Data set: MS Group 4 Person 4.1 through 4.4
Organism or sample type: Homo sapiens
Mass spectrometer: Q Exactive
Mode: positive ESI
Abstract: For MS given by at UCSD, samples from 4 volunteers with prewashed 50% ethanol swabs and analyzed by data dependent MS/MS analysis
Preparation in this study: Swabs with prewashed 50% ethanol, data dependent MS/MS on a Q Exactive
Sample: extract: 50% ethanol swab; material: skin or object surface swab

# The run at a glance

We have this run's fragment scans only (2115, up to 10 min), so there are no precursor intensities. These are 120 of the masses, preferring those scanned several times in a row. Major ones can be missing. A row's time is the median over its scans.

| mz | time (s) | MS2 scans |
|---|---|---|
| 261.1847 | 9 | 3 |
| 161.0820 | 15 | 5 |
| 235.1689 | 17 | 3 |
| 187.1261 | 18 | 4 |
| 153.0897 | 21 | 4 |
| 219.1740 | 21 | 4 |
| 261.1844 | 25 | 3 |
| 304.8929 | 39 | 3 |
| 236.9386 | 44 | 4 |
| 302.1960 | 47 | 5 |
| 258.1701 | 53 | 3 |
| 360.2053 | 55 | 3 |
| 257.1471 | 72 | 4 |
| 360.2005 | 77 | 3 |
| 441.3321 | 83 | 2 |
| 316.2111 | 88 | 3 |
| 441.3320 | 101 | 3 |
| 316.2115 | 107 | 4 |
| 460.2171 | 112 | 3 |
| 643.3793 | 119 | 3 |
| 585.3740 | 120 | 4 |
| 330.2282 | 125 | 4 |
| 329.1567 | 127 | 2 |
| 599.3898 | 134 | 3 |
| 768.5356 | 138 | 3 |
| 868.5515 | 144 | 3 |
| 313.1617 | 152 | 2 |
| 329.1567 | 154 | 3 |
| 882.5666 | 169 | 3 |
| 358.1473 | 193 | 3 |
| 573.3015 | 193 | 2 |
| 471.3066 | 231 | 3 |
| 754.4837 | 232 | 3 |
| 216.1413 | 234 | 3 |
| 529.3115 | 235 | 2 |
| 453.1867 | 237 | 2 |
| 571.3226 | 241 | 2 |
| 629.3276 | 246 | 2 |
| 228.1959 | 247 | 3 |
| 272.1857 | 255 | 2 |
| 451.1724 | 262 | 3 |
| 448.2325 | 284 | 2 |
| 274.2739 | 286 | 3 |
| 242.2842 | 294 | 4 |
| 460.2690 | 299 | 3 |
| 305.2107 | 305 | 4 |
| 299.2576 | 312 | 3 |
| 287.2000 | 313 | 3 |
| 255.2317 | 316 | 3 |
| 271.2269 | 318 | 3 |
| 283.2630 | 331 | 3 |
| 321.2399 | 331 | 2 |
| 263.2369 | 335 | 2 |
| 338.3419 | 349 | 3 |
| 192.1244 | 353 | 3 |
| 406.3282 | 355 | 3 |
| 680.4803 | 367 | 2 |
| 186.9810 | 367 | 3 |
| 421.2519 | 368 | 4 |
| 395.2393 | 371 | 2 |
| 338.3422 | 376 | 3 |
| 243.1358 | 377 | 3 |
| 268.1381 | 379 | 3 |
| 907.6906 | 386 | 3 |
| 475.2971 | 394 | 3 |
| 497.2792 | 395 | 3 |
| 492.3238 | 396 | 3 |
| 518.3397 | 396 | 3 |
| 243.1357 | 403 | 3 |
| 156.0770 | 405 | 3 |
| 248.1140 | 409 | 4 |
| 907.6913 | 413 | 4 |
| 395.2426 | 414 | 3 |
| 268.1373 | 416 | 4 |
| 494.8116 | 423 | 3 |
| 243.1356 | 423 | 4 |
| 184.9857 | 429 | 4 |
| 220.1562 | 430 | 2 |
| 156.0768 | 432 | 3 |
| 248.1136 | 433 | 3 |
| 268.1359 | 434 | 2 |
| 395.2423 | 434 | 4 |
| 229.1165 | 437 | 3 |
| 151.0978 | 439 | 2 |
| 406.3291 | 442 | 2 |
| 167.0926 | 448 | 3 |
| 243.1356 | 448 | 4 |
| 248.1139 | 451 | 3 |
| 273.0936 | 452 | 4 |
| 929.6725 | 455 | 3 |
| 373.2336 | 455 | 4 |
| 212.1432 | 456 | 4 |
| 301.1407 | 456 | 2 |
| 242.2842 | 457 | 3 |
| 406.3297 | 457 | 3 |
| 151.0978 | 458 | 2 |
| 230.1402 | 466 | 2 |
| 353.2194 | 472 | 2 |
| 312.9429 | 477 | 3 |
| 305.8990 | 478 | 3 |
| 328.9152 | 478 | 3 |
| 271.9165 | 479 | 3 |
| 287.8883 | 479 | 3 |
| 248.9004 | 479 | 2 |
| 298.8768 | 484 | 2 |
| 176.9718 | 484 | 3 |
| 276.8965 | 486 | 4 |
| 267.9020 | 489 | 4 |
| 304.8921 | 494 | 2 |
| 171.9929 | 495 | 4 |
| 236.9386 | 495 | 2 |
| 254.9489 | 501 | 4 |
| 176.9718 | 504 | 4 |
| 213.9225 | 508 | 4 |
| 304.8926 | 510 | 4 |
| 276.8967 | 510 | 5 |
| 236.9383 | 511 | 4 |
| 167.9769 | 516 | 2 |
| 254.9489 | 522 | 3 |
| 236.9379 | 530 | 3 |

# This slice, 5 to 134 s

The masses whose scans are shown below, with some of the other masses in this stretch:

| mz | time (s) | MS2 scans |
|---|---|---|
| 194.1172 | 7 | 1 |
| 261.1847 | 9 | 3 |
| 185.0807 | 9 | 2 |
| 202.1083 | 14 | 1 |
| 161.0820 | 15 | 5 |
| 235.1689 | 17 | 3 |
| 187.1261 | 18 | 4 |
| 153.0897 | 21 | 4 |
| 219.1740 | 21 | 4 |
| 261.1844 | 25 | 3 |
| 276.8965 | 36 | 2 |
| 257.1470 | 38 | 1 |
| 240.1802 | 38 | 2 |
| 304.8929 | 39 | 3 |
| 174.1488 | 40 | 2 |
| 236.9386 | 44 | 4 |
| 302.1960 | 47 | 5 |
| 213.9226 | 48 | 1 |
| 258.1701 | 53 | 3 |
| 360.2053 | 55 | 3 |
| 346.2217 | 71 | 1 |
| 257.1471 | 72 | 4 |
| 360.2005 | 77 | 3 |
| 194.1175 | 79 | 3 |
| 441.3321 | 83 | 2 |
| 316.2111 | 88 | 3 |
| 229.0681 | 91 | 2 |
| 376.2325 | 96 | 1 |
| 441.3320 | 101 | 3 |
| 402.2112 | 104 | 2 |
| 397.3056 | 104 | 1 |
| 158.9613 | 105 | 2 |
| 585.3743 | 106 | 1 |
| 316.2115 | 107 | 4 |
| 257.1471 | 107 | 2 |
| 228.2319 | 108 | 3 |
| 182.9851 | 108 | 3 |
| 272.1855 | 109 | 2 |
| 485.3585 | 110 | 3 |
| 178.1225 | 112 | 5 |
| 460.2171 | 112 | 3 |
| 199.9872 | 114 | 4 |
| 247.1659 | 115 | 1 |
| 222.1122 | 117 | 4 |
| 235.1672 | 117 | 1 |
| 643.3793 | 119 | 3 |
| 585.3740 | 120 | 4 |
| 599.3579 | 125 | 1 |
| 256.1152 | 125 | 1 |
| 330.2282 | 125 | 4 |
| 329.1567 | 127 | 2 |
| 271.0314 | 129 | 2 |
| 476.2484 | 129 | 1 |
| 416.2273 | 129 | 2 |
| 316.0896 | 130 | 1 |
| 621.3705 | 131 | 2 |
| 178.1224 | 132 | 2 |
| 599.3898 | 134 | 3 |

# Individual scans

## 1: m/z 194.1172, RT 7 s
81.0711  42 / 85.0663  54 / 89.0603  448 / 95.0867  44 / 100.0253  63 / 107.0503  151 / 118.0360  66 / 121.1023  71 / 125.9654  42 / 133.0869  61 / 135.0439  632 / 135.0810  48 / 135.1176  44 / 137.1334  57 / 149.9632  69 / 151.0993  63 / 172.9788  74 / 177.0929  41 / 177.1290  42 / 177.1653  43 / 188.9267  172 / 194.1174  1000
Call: The ion is C11H16NO2+. Confidence 0.99.
Peak formulas, by exact mass:
194.1174: C11H16NO2+ (precursor)
135.1176: C10H15+
135.0810: C9H11O+
135.0439: C8H7O2+
121.1023: C9H13+
107.0503: C7H7O+
95.0867: C7H11+
81.0711: C6H9+

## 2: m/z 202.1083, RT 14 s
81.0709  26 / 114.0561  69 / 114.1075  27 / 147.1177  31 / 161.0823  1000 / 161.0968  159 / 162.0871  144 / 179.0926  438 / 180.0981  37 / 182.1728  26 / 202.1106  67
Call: The ion is C10H12N5+. Confidence 0.99.
Peak formulas, by exact mass:
202.1106: C10H12N5+ (precursor)
161.0823: C8H9N4+

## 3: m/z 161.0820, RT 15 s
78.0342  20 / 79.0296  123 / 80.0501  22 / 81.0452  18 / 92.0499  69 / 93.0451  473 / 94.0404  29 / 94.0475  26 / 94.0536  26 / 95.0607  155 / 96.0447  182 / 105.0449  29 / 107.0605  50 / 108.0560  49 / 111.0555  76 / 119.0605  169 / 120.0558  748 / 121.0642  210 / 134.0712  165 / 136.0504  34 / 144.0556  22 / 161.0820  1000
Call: The ion is C8H9N4+. Confidence 1.00.
Peak formulas, by exact mass:
161.0820: C8H9N4+ (precursor)
134.0712: C7H8N3+
121.0642: C6H7N3+•
120.0558: C6H6N3+
119.0605: C7H7N2+
108.0560: C5H6N3+
107.0605: C6H7N2+
95.0607: C5H7N2+
93.0451: C5H5N2+
92.0499: C6H6N+
79.0296: C4H3N2+

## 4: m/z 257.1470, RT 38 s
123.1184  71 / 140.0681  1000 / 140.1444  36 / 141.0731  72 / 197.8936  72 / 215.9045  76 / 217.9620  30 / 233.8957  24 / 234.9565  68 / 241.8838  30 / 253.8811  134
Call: The ion is C10H22N2NaO4+. Confidence 0.96. Class: Carboxylic acids and derivatives.
Peak formulas, by exact mass:
140.0681: C5H11NNaO2+

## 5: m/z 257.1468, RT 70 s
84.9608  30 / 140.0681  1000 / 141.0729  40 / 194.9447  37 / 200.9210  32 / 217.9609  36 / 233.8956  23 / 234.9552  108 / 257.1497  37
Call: The ion is C10H22N2NaO4+. Confidence 0.96. Class: Carboxylic acids and derivatives.
Peak formulas, by exact mass:
257.1497: C10H22N2NaO4+ (precursor)
140.0681: C5H11NNaO2+

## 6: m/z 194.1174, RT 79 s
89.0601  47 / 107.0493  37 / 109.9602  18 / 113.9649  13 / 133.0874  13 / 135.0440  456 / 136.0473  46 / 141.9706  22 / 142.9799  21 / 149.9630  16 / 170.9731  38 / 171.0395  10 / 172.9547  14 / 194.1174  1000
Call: The ion is C11H16NO2+. Confidence 0.99.
Peak formulas, by exact mass:
194.1174: C11H16NO2+ (precursor)
135.0440: C8H7O2+
107.0493: C7H7O+

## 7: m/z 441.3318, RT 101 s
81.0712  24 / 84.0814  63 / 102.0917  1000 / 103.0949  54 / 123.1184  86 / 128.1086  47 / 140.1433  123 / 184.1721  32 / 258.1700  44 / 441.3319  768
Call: Ion C24H45N2O5+, likely [M+H]+ of C24H44N2O5; structure open. Confidence 0.90. Class: Piperidines.
Ranked candidates for C24H44N2O5 [M+H]+:
CC1(C)CC(OC(=O)CCC(=O)OC2CC(C)(C)N(CCO)C(C)(C)C2)CC(C)(C)N1 (in silico), p=0.16
none of these, p=0.84
Peak formulas, by exact mass:
441.3319: C24H45N2O5+ (precursor)
258.1700: C13H24NO4+
140.1433: C9H18N+
102.0917: C5H12NO+
84.0814: C5H10N+

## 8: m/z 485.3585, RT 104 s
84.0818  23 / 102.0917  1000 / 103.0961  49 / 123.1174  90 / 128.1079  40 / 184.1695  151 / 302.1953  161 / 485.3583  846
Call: Likely CC1(C)CC(OC(=O)CCC(=O)OC2CC(C)(C)N(CCO)C(C)(C)C2)CC(C)(C)N1CCO (C26H48N2O6, [M+H]+). Confidence 0.72. Class: Piperidines.
Ranked candidates for C26H48N2O6 [M+H]+:
CC1(C)CC(OC(=O)CCC(=O)OC2CC(C)(C)N(CCO)C(C)(C)C2)CC(C)(C)N1CCO, p=0.72
CCON1C(C)(C)CC(OC(=O)CCC(=O)OC2CC(C)(C)N(OCC)C(C)(C)C2)CC1(C)C, p=0.04
none of these, p=0.24
Peak formulas, by exact mass:
485.3583: C26H49N2O6+ (precursor)
184.1695: C11H22NO+ (*C1CC(C)(C)N(CCO)C(C)(C)C1)
123.1174: C9H15+
102.0917: C5H12NO+

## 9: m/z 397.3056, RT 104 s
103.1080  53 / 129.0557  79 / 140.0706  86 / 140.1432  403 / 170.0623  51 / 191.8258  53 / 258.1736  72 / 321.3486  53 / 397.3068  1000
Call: Best ion formula, uncertain: C22H41N2O4+. Confidence 0.68.
Ranked candidates for C22H40N2O4 [M+H]+:
bis(2,2,6,6-tetramethylpiperidin-4-yl) butanedioate, CC1(C)CC(OC(=O)CCC(=O)OC2CC(C)(C)NC(C)(C)C2)CC(C)(C)N1, p=0.21
bis(2,2,6,6-tetramethylpiperidin-1-yl) butanedioate, CC1(C)CCCC(C)(C)N1OC(=O)CCC(=O)ON1C(C)(C)CCCC1(C)C, p=0.06
bis(3,3,5,5-tetramethylpiperidin-4-yl) butanedioate, CC1(C)CNCC(C)(C)C1OC(=O)CCC(=O)OC1C(C)(C)CNCC1(C)C, p=0.05
bis(1,2,2,3-tetramethylpiperidin-4-yl) butanedioate, CC1C(OC(=O)CCC(=O)OC2CCN(C)C(C)(C)C2C)CCN(C)C1(C)C, p=0.04
CC(C(=O)OC1CC(C)(C)NC(C)(C)C1)C(=O)OC1CC(C)(C)NC(C)(C)C1, p=0.04
none of these, p=0.60
Peak formulas, by exact mass:
397.3068: C22H41N2O4+ (precursor)
140.1432: C9H18N+
140.0706: C7H10NO2+
129.0557: C6H9O3+

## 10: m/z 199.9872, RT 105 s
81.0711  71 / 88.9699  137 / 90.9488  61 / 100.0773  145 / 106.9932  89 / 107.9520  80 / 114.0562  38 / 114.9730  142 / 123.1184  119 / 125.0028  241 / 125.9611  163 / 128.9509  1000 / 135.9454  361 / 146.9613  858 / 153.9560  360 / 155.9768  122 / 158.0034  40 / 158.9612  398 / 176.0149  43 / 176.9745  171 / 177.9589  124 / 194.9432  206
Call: Likely inorganic or metal-containing ion. Confidence 0.80.

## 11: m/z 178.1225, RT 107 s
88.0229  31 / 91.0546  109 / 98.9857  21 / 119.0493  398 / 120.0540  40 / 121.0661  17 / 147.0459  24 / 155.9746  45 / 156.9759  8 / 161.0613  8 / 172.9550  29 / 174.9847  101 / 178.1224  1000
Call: The ion is C11H16NO+. Confidence 1.00.
Peak formulas, by exact mass:
178.1224: C11H16NO+ (precursor)
121.0661: C8H9O+
119.0493: C8H7O+
91.0546: C7H7+

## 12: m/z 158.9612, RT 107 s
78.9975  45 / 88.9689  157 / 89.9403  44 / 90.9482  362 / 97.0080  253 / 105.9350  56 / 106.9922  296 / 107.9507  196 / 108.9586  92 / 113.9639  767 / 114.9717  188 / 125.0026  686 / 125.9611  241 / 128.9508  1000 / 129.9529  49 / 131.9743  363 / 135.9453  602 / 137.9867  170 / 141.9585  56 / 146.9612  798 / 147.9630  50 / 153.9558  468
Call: Likely inorganic or metal-containing ion. Confidence 0.80.

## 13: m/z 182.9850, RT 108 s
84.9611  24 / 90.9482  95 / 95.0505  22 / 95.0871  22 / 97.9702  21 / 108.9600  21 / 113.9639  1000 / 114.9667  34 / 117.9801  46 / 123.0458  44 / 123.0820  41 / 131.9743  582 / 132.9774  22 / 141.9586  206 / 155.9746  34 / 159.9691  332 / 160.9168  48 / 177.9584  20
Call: Likely inorganic or metal-containing ion. Confidence 0.80.

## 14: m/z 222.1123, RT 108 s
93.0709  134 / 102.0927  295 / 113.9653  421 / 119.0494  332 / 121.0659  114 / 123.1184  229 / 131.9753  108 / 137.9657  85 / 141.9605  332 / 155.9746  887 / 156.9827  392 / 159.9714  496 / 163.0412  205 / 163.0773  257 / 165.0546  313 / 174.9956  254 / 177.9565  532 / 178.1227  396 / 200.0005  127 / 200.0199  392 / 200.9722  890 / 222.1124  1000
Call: The ion is C12H16NO3+. A better scan would help confirm this. Much of the strong signal is not assigned to this ion.

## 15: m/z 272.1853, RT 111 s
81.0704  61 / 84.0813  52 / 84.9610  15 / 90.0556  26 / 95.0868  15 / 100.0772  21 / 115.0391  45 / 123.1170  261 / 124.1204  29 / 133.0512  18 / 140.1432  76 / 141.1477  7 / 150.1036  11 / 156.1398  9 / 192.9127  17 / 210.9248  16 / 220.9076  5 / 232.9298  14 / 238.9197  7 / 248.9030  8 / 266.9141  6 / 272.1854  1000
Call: Tentatively COC(=O)CCC(=O)OC1CC(C)(C)NC(C)(C)C1 or a related isomer (C14H25NO4, [M+H]+). Confidence 0.50.
Ranked candidates for C14H25NO4 [M+H]+:
COC(=O)CCC(=O)OC1CC(C)(C)NC(C)(C)C1, p=0.24
CC1(C)CC(OC(=O)CCCC(=O)O)CC(C)(C)N1, p=0.24
none of these, p=0.52
Peak formulas, by exact mass:
272.1854: C14H26NO4+ (precursor)
140.1432: C9H18N+
123.1170: C9H15+
115.0391: C5H7O3+
90.0556: C3H8NO2+
84.0813: C5H10N+
81.0704: C6H9+

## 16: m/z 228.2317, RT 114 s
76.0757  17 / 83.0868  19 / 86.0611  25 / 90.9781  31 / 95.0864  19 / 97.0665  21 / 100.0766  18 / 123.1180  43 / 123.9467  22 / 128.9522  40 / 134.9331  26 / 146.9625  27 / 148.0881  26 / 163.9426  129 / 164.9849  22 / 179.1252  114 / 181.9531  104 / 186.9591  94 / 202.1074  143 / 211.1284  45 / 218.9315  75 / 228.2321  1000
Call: Likely inorganic or metal-containing ion. A better scan would help confirm this. Confidence 0.78.

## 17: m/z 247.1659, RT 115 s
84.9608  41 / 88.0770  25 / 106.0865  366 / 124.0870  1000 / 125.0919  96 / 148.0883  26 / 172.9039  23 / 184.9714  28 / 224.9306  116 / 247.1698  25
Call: The ion at 124.0870 would be the monomer if this is a proton-bound dimer. Low-mass fragments fit 124.0870 C6H10N3+, 106.0865 C4H12NO2+.

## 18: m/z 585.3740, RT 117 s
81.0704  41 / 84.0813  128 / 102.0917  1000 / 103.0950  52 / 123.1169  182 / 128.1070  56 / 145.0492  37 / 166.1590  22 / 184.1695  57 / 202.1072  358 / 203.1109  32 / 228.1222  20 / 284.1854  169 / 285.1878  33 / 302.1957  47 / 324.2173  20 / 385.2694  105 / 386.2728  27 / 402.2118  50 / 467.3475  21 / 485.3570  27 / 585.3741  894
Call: Best ion formula, uncertain: C30H53N2O9+. Confidence 0.69.
Ranked candidates for C30H52N2O9 [M+H]+:
CC1(C)CC(OC(=O)CCC(=O)OC2CC(C)(C)N(CCOC(=O)CCC(=O)O)C(C)(C)C2)CC(C)(C)N1CCO (in silico), p=0.10
none of these, p=0.90
Peak formulas, by exact mass:
585.3741: C30H53N2O9+ (precursor)
202.1072: C9H16NO4+
184.1695: C11H22NO+
128.1070: C7H14NO+
123.1169: C9H15+
102.0917: C5H12NO+
84.0813: C5H10N+
81.0704: C6H9+

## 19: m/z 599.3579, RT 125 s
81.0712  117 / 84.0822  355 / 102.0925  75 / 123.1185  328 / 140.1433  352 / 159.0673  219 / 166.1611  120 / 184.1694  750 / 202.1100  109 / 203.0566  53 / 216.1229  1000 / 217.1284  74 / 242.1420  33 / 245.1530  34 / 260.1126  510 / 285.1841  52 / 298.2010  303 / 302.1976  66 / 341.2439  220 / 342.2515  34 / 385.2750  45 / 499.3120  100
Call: Low-mass fragments fit 159.0673 C8H7N4+, 140.1433 C9H18N+.

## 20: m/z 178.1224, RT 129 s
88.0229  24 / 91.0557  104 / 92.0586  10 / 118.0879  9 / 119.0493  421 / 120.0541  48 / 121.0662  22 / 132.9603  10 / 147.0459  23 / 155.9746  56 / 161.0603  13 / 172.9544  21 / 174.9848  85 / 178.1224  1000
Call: The ion is C11H16NO+. Confidence 1.00.
Peak formulas, by exact mass:
178.1224: C11H16NO+ (precursor)
119.0493: C8H7O+

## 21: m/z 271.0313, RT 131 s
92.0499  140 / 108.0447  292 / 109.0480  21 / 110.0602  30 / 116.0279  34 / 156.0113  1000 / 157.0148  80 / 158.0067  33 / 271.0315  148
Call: C9H10N4O2S2, seen as [M+H]+. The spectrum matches sulfamethizole, Cc1nnc(NS(=O)(=O)c2ccc(N)cc2)s1 (MSI level 2). Belongs to Benzene and substituted derivatives.
Peak formulas, by exact mass:
271.0315: C9H11N4O2S2+ (precursor)
156.0113: C6H6NO2S+ (*S(=O)(=O)c1ccc(N)cc1)
116.0279: C3H6N3S+
108.0447: C6H6NO+
92.0499: C6H6N+ (*c1ccc(N)cc1)

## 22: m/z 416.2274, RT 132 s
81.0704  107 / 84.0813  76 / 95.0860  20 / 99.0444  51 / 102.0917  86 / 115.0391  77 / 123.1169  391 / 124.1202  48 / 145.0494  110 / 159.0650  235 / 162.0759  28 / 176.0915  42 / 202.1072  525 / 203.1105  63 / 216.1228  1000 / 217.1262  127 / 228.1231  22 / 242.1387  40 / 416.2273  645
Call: Ion C20H34NO8+, likely [M+H]+ of C20H33NO8; structure open. Confidence 0.96.
Peak formulas, by exact mass:
416.2273: C20H34NO8+ (precursor)
216.1228: C10H18NO4+
202.1072: C9H16NO4+
176.0915: C7H14NO4+
159.0650: C7H11O4+
145.0494: C6H9O4+
123.1169: C9H15+
115.0391: C5H7O3+
102.0917: C5H12NO+
99.0444: C5H7O2+
84.0813: C5H10N+
81.0704: C6H9+

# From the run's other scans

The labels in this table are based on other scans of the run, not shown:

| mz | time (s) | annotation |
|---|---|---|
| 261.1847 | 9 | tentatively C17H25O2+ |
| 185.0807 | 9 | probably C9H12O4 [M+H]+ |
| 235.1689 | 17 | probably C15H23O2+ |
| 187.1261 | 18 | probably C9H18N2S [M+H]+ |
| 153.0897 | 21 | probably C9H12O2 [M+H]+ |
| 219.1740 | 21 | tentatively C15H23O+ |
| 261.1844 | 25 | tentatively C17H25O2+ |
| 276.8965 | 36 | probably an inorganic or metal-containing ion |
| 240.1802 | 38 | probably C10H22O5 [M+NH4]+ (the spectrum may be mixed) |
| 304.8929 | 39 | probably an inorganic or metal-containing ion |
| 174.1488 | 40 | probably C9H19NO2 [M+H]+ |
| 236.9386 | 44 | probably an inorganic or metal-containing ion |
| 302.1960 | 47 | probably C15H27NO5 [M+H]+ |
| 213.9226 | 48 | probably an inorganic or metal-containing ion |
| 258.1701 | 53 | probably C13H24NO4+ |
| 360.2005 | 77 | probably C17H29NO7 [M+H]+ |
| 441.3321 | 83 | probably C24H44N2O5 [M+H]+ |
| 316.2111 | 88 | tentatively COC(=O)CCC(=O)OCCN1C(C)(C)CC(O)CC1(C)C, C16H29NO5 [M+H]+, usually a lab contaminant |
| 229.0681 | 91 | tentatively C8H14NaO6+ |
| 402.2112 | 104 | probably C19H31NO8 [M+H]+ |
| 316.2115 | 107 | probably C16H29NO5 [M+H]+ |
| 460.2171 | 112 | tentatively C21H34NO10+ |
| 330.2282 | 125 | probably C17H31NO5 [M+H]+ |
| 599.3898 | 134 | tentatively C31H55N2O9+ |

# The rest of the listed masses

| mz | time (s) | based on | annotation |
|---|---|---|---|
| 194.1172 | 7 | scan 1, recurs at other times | C11H16NO2+ (perhaps background, or a peak's tail) |
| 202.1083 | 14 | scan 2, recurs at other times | C10H12N5+ (perhaps background, or a peak's tail) |
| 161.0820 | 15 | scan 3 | C8H9N4+ |
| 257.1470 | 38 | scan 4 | C10H22N2NaO4+ |
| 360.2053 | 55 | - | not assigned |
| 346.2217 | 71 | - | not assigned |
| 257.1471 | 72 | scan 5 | C10H22N2NaO4+ |
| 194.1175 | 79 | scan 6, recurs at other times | C11H16NO2+ (perhaps background, or a peak's tail) |
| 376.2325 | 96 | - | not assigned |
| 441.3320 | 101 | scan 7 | probably C24H44N2O5 [M+H]+ |
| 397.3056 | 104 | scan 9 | tentatively C22H41N2O4+ |
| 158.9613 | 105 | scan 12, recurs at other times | probably an inorganic or metal-containing ion (perhaps background, or a peak's tail) |
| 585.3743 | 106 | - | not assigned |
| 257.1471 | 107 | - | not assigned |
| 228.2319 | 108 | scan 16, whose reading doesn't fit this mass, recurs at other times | not assigned (perhaps background, or a peak's tail) |
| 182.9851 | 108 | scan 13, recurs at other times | probably an inorganic or metal-containing ion (perhaps background, or a peak's tail) |
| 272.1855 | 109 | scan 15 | tentatively COC(=O)CCC(=O)OC1CC(C)(C)NC(C)(C)C1 or an isomer, C14H25NO4 [M+H]+, usually a lab contaminant |
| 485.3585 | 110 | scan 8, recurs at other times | likely CC1(C)CC(OC(=O)CCC(=O)OC2CC(C)(C)N(CCO)C(C)(C)C2)CC(C)(C)N1CCO, C26H48N2O6 [M+H]+, usually a lab contaminant (perhaps background, or a peak's tail) |
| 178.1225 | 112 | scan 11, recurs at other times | C11H16NO+ (perhaps background, or a peak's tail) |
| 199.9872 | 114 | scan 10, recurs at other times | probably an inorganic or metal-containing ion (perhaps background, or a peak's tail) |
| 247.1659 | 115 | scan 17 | not assigned |
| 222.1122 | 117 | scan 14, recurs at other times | probably C12H16NO3+ (the spectrum may be mixed) (perhaps background, or a peak's tail) |
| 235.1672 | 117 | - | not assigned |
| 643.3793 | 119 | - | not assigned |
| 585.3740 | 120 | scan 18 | tentatively C30H53N2O9+ |
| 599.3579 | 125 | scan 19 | not assigned |
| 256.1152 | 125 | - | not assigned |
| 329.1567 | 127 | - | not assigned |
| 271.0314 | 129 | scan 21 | putatively sulfamethizole, C9H10N4O2S2 [M+H]+, often an added standard |
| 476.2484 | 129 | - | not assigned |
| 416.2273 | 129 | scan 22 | probably C20H33NO8 [M+H]+ |
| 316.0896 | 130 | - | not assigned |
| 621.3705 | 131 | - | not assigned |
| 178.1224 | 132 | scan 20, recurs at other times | C11H16NO+ (perhaps background, or a peak's tail) |